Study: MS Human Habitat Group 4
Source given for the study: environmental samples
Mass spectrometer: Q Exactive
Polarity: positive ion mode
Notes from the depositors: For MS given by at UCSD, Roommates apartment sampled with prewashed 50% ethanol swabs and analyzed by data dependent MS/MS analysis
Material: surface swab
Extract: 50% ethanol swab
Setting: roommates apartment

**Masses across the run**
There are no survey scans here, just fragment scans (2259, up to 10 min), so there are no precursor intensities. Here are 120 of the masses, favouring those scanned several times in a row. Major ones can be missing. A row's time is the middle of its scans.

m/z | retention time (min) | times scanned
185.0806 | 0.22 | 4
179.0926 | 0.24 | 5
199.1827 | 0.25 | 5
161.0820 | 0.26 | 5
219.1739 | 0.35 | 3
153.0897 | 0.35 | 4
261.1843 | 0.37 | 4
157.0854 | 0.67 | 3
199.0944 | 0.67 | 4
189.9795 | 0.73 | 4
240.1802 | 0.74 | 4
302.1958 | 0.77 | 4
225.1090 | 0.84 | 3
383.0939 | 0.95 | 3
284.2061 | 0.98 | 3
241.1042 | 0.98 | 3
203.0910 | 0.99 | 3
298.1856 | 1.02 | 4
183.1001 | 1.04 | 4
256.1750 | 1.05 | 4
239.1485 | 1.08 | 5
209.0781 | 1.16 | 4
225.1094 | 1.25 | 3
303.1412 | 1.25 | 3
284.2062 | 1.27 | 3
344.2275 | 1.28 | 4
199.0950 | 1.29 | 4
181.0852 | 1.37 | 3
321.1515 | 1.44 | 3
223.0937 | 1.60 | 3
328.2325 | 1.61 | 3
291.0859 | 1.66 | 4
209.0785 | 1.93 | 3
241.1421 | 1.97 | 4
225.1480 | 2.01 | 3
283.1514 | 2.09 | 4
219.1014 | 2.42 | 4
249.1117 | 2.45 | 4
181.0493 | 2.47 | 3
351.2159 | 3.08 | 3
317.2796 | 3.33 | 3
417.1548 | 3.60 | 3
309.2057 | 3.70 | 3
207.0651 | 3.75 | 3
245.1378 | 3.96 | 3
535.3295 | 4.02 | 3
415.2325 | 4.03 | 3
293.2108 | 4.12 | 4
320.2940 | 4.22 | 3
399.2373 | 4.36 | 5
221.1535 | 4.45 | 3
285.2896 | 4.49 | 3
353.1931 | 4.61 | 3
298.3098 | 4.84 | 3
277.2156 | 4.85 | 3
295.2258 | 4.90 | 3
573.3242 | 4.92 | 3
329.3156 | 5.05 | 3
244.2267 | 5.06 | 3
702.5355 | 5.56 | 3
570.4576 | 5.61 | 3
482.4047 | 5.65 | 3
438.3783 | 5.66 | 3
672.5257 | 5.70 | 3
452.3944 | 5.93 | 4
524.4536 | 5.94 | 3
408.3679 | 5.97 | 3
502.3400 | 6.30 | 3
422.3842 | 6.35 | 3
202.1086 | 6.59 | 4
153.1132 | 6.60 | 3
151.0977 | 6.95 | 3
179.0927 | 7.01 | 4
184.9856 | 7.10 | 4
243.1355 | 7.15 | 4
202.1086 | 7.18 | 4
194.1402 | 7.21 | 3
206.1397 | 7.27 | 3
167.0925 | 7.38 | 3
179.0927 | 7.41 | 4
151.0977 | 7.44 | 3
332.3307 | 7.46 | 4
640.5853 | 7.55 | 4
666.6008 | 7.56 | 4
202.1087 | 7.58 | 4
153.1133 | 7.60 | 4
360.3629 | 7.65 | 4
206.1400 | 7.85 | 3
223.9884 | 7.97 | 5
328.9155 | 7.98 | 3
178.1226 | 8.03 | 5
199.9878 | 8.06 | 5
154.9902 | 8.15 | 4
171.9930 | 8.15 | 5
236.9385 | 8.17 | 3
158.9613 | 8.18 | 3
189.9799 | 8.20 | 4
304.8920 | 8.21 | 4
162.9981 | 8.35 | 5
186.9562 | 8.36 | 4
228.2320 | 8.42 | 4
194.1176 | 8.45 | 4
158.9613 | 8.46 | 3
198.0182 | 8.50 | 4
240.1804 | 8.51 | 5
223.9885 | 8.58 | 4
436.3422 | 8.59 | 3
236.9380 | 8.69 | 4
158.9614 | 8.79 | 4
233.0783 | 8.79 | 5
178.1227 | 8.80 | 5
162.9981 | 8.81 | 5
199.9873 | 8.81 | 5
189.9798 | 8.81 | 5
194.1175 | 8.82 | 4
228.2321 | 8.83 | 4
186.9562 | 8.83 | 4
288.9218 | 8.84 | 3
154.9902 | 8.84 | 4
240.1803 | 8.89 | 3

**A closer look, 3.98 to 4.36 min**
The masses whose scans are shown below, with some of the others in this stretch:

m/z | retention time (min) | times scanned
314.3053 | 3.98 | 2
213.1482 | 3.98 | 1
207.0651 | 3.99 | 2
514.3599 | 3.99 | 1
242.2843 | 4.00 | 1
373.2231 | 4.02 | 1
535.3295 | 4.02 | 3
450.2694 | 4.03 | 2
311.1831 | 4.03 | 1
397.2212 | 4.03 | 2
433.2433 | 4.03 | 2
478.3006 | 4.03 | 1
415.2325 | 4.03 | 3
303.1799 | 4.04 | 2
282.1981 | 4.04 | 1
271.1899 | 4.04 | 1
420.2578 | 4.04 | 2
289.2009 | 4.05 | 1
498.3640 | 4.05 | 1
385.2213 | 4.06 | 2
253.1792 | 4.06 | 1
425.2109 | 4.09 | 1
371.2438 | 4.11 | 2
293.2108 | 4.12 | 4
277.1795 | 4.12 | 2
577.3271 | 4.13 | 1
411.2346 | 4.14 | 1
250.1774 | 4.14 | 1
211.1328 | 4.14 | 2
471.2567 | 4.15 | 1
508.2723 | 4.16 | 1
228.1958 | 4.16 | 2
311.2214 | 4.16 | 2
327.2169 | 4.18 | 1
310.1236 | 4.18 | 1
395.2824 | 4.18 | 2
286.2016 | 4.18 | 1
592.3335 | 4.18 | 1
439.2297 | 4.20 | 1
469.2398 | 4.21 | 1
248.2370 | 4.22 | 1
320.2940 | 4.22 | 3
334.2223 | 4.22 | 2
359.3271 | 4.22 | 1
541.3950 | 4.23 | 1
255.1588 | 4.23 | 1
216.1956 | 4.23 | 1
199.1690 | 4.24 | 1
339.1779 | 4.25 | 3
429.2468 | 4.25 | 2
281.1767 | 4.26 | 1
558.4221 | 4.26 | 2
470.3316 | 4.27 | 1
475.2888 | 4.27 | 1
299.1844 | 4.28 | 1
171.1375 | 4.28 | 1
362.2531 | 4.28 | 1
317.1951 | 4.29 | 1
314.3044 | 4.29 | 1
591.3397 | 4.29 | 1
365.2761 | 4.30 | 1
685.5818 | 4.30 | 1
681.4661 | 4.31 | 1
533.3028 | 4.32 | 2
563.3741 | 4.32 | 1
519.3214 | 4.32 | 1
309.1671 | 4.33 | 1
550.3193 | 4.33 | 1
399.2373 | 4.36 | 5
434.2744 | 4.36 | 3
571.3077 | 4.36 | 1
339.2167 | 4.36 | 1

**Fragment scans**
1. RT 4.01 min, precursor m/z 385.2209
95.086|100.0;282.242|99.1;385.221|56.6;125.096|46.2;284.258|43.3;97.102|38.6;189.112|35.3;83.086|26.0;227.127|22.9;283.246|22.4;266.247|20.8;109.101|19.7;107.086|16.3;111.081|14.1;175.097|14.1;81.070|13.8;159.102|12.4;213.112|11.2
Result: Ion formula probably C20H33O7+. Another ion of the same compound would help confirm this.

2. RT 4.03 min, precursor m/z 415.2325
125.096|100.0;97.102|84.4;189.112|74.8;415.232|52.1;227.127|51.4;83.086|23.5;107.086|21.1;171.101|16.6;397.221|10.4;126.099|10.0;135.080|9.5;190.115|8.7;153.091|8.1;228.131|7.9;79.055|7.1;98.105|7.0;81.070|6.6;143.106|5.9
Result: Ion formula C21H35O8+; adduct and structure open.

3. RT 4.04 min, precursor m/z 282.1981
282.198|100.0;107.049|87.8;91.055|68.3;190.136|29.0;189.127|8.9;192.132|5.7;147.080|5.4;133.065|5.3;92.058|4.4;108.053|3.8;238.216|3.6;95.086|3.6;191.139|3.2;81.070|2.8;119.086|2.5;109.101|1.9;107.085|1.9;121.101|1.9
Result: By mass alone: 91.055 C7H7+. Commonly read as 91.055 (benzyl or tropylium), though other structures fit. Formula: undetermined. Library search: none.

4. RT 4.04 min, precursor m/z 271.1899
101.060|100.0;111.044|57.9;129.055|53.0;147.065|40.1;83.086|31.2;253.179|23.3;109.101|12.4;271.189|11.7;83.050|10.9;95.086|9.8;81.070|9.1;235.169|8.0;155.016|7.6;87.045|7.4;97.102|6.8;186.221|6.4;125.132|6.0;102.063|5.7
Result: Assigned product ions: 147.065 C6H11O4+, 129.055 C6H9O3+, 111.044 C6H7O2+, 101.060 C5H9O2+. Ion formula C15H27O4+; adduct and structure open.
Chance of each structure for C15H26O4 [M+H]+:
- 6-[(Z)-non-3-enoxy]-6-oxohexanoic acid, CCCCCC=CCCOC(=O)CCCCC(=O)O (0.15)
- not listed (0.85)

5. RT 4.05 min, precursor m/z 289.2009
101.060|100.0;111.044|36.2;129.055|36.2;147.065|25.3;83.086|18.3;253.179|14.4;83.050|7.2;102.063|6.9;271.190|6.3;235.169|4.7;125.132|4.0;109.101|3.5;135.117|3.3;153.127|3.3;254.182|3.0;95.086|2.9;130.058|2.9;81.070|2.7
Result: Peaks explained: 111.044 C6H7O2+, 101.060 C5H9O2+. Ion C15H29O5+, likely [M+H]+ of C15H28O5; structure open.
Chance of each structure for C15H28O5 [M+H]+:
- 6-(9-hydroxynonoxy)-6-oxohexanoic acid, O=C(O)CCCCC(=O)OCCCCCCCCCO (0.25)
- not listed (0.75)

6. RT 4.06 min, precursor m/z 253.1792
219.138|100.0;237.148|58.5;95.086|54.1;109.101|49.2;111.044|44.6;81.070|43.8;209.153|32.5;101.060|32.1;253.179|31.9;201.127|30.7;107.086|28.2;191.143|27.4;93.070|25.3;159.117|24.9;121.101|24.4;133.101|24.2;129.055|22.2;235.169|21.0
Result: Comes out with scan 5, and the two masses fit one molecule, C15H28O5, as [M+H]+ there and [M+H-2H2O]+ here. The ion is then C15H25O3+.

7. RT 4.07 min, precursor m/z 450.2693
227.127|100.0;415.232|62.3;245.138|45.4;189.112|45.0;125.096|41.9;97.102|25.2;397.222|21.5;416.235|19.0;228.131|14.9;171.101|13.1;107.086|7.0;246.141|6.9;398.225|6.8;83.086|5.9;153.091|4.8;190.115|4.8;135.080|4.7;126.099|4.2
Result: Assigned ions: 415.232 C21H35O8+, 227.127 C12H19O4+. Ion formula probably C21H40NO9+.

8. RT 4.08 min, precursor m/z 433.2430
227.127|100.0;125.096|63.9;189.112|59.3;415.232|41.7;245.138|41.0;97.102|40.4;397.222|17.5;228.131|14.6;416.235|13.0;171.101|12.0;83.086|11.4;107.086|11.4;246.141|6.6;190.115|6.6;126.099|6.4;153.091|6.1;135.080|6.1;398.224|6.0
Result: Ion formula probably C21H37O9+.

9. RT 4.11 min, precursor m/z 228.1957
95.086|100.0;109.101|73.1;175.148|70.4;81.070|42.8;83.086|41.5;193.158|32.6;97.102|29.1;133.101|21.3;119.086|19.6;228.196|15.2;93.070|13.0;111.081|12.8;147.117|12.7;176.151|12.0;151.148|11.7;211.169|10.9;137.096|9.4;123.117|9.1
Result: Fragments: 193.158 C13H21O+, 175.148 C13H19+, 109.101 C8H13+, 95.086 C7H11+, 83.086 C6H11+, 81.070 C6H9+. Ion formula C13H26NO2+; adduct and structure open. Class: Fatty Acyls.

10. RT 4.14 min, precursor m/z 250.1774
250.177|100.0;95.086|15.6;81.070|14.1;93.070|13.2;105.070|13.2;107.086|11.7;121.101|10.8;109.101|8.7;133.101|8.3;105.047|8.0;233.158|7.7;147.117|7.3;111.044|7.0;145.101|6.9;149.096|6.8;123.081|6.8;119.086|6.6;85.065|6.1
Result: Tentatively 13-aminotridec-8-enoic acid, NCCCCC=CCCCCCCC(=O)O or a related isomer (C13H25NO2, [M+Na]+). Class: Fatty Acyls. Another ion of the same compound would help confirm this.

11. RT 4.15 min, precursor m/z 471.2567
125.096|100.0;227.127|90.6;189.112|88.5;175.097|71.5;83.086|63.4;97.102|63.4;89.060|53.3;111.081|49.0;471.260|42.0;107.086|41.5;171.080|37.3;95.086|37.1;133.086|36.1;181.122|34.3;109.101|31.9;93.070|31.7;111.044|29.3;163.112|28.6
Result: Ion C24H39O9+, likely [M+H]+ of C24H38O9; structure open.

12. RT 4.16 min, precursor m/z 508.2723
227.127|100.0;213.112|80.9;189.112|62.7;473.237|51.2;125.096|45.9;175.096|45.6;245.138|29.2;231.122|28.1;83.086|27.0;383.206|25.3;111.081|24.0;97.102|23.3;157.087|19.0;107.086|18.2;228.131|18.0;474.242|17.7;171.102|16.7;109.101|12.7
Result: Mass differences fit H2O + NH3 to 473.237. By mass alone: 125.096 C8H13O+, 111.081 C7H11O+, 107.086 C8H11+, 97.102 C7H13+, 83.086 C6H11+. Formula: undetermined. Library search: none.

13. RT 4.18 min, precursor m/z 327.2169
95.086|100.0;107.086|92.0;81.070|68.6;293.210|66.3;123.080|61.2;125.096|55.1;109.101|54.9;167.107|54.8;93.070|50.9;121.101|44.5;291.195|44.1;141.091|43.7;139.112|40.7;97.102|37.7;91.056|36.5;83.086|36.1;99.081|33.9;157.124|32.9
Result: Ion formula C18H31O5+; adduct and structure open.

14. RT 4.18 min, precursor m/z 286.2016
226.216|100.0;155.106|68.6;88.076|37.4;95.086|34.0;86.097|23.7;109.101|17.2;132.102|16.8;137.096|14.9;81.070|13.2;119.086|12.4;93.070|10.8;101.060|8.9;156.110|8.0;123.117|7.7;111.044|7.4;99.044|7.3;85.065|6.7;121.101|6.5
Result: Peaks explained: 155.106 C9H15O2+, 95.086 C7H11+, 88.076 C4H10NO+, 86.097 C5H12N+. Ion formula C15H28NO4+; adduct and structure open. Class: Carboxylic acids and derivatives.

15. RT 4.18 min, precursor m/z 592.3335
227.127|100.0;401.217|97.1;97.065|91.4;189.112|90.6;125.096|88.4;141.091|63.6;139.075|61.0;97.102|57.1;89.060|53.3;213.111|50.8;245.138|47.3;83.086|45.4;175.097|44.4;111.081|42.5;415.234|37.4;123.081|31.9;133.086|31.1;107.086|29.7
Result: Ion formula probably C28H50NO12+. Another ion of the same compound would help confirm this.

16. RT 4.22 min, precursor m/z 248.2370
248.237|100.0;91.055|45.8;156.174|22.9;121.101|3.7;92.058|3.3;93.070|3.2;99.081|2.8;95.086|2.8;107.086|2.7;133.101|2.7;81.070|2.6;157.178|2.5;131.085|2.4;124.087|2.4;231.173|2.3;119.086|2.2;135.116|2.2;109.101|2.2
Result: Ion C17H30N+, likely [M]+ of C17H30N; structure open.
Chance of each structure for C17H30N [M]+:
- Benzyl-dimethyl-octylammonium, CCCCCCCC[N+](C)(C)Cc1ccccc1 (0.20)
- not listed (0.80)

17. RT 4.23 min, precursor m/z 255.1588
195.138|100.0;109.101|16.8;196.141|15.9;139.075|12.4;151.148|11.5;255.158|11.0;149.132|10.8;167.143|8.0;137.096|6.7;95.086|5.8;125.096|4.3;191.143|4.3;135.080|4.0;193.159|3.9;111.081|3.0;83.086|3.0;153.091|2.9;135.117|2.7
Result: Ion formula C14H23O4+; adduct and structure open.

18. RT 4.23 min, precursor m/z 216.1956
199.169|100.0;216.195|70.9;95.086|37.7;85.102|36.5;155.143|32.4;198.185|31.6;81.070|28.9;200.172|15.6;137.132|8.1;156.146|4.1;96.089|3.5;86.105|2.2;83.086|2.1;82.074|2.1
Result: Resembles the [M+H]+ spectrum of Myristoyl Ethanolamide (CCCCCCCCCCCCCC(=O)NCCO, m/z 272.2584); the precursor differs by -C4H8. Likely C12H25NO2, observed as [M+H]+. The scaffold is a hypothesis.

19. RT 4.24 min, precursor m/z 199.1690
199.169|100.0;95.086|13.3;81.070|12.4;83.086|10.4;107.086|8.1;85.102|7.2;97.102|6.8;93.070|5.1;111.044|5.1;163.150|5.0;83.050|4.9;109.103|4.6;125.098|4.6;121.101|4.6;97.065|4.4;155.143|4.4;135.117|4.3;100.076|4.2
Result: Comes out with scan 18, and the two masses fit one molecule, C12H25NO2, as [M+H]+ there and [M+H-NH3]+ here. That would make the ion C12H23O2+.

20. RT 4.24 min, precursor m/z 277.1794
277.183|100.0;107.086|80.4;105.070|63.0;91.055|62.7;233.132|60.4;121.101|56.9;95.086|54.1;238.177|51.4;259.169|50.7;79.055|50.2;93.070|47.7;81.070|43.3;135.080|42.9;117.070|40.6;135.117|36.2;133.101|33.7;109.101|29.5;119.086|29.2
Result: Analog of 8-[3-oxo-2-[(E)-pent-2-enyl]cyclopenten-1-yl]octanoic acid (CCC=CCC1=C(CCCCCCCC(=O)O)CCC1=O); mass difference -16.0313, -CH4. Ion C17H25O3+, neutral C17H24O3. The scaffold is a hypothesis.

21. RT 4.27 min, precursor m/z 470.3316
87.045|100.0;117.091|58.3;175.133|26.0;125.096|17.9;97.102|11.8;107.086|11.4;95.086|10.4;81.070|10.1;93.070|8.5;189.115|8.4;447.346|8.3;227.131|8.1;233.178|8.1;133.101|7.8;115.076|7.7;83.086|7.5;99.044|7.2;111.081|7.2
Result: Ion C22H48NO9+, likely [M+NH4]+ of C22H44O9; structure open. This scan alone may not settle the call.

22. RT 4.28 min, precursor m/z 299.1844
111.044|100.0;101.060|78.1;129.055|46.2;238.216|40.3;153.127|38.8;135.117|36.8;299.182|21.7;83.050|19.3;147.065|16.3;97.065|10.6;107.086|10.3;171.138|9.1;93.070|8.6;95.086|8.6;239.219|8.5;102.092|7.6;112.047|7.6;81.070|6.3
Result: Ion formula C16H27O5+; adduct and structure open.

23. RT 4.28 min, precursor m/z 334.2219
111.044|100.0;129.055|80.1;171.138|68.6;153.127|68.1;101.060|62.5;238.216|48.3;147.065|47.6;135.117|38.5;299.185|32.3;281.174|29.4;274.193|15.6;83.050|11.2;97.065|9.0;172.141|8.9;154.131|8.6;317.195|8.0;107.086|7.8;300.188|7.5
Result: Assigned product ions: 129.055 C6H9O3+, 111.044 C6H7O2+. Ion formula C16H32NO6+; adduct and structure open.

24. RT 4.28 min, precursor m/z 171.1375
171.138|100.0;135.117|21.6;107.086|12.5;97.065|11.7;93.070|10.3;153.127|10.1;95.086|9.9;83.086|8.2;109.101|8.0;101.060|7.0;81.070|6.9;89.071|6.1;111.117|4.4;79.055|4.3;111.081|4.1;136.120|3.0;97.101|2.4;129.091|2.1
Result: Ion formula C10H19O2+; adduct and structure open.

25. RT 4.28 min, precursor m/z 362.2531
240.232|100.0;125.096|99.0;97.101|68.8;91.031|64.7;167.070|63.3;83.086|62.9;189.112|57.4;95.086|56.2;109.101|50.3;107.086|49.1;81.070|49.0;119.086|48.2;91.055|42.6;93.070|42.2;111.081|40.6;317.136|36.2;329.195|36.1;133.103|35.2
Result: Ion formula probably C18H36NO6+.

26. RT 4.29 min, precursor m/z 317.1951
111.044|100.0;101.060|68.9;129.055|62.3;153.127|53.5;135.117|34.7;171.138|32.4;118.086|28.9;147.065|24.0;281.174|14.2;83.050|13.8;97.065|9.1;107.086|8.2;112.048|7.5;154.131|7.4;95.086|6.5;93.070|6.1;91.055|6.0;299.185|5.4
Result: Peaks explained: 129.055 C6H9O3+, 111.044 C6H7O2+, 101.060 C5H9O2+. Ion C16H29O6+, likely [M+H]+ of C16H28O6; structure open.

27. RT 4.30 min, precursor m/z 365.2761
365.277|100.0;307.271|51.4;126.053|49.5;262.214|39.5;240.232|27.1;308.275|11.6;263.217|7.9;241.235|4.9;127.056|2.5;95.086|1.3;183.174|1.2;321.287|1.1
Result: Fragments: 307.271 C17H36N2NaO+, 262.214 C15H29NNaO+, 126.053 C4H9NNaO2+. Lauramidopropyl betaine, CCCCCCCCCCCC(=O)NCCC[N+](C)(C)CC(=O)[O-] or a close isomer (C19H38N2O3, [M+Na]+). Class: Carboxylic acids and derivatives.

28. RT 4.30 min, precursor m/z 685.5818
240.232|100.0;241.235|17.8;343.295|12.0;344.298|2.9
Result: Ion formula C38H77N4O6+; adduct and structure open.

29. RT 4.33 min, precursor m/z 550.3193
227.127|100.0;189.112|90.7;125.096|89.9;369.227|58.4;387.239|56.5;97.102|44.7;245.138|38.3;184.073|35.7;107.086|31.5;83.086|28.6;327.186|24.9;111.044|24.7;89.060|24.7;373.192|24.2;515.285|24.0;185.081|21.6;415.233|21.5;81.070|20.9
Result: Mass differences fit H2O + NH3 to 515.285. By mass alone: 125.096 C8H13O+, 111.044 C6H7O2+, 107.086 C8H11+, 97.102 C7H13+, 83.086 C6H11+. Formula: undetermined. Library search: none.

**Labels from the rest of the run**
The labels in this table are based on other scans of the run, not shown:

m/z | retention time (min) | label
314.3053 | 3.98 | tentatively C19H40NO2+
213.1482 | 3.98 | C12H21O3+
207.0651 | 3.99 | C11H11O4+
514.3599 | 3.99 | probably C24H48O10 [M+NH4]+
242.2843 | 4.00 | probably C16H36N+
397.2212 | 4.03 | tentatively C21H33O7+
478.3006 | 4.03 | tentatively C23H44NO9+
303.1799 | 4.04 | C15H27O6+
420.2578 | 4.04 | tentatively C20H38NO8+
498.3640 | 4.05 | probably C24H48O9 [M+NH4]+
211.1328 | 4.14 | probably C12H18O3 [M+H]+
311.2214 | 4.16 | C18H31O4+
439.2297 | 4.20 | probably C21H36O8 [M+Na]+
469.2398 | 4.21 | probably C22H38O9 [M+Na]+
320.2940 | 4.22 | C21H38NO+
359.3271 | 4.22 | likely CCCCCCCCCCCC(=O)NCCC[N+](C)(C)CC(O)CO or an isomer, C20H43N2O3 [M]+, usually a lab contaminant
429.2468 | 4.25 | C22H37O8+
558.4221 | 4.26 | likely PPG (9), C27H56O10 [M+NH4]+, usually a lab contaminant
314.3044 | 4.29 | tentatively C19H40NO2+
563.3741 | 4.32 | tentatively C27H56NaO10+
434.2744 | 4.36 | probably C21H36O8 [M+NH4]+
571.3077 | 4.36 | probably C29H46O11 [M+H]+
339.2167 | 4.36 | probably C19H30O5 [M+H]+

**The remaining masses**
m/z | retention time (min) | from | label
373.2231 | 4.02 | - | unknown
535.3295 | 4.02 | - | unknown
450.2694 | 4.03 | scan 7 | tentatively C21H40NO9+
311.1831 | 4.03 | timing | probably [M+Na]+ of the molecule that gives 289.2009 (C15H28O5)
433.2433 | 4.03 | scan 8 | tentatively C21H37O9+
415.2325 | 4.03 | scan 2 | C21H35O8+
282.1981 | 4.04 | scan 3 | unknown
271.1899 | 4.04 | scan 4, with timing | probably [M+H-H2O]+ of the molecule that gives 289.2009 (C15H28O5)
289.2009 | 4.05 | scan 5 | probably C15H28O5 [M+H]+
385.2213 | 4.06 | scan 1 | tentatively C20H33O7+
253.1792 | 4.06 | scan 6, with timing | probably [M+H-2H2O]+ of the molecule that gives 289.2009 (C15H28O5)
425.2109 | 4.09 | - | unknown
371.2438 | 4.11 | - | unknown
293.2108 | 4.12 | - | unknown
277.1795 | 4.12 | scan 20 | C17H25O3+
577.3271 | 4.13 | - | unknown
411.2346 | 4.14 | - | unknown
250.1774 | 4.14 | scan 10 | tentatively 13-aminotridec-8-enoic acid or an isomer, C13H25NO2 [M+Na]+
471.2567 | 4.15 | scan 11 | probably C24H38O9 [M+H]+
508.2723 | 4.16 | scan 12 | unknown
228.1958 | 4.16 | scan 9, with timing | probably [M+H]+ of the molecule that gives 250.1774 (tentatively 13-aminotridec-8-enoic acid or an isomer)
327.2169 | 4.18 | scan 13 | C18H31O5+
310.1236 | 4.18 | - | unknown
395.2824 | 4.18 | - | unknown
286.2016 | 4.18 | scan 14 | C15H28NO4+
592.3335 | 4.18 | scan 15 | tentatively C28H50NO12+
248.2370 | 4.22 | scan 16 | probably C17H30N [M]+
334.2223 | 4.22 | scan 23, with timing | probably [M+NH4]+ of the molecule that gives 317.1951 (C16H28O6)
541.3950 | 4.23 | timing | probably [M+H]+ of the molecule that gives 558.4221 (likely PPG (9)), usually a lab contaminant
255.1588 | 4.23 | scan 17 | C14H23O4+
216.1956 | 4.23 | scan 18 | probably C12H25NO2 [M+H]+
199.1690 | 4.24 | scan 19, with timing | probably [M+H-NH3]+ of the molecule that gives 216.1956 (C12H25NO2)
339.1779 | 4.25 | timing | probably [M+Na]+ of the molecule that gives 317.1951 (C16H28O6)
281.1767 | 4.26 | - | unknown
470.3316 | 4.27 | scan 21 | probably C22H44O9 [M+NH4]+
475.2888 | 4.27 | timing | probably [M+Na]+ of the molecule that gives 470.3316 (C22H44O9)
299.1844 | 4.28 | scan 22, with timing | probably [M+H-H2O]+ of the molecule that gives 317.1951 (C16H28O6)
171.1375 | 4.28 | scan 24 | C10H19O2+
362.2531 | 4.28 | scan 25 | tentatively C18H36NO6+
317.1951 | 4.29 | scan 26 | probably C16H28O6 [M+H]+
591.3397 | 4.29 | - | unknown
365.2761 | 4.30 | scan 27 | Lauramidopropyl betaine or an isomer, C19H38N2O3 [M+Na]+, usually a lab contaminant
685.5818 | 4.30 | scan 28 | C38H77N4O6+
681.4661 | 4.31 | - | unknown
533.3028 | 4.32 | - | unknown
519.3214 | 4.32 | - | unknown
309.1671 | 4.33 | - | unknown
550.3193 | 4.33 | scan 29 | unknown
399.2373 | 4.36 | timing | probably [M+H-H2O]+ of the molecule that gives 434.2744 (C21H36O8)

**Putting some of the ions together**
- At 4.05 min, 4 masses probably come from one molecule, C15H28O5: 289.2009 [M+H]+, 311.1831 [M+Na]+, 271.1899 [M+H-H2O]+ and 253.1792 [M+H-2H2O]+.
- At 4.14 min, 2 masses probably come from one molecule, tentatively 13-aminotridec-8-enoic acid or an isomer (C13H25NO2): 250.1774 [M+Na]+ and 228.1958 [M+H]+.
- At 4.23 min, 2 masses probably come from one molecule, C12H25NO2: 216.1956 [M+H]+ and 199.1690 [M+H-NH3]+.
- At 4.26 min, 2 masses probably come from one molecule, likely PPG (9) (C27H56O10), usually a lab contaminant: 558.4221 [M+NH4]+ and 541.3950 [M+H]+.
- At 4.27 min, 2 masses probably come from one molecule, C22H44O9: 470.3316 [M+NH4]+ and 475.2888 [M+Na]+.
- At 4.29 min, 4 masses probably come from one molecule, C16H28O6: 317.1951 [M+H]+, 339.1779 [M+Na]+, 334.2223 [M+NH4]+ and 299.1844 [M+H-H2O]+.
- At 4.36 min, 2 masses probably come from one molecule, C21H36O8: 434.2744 [M+NH4]+ and 399.2373 [M+H-H2O]+.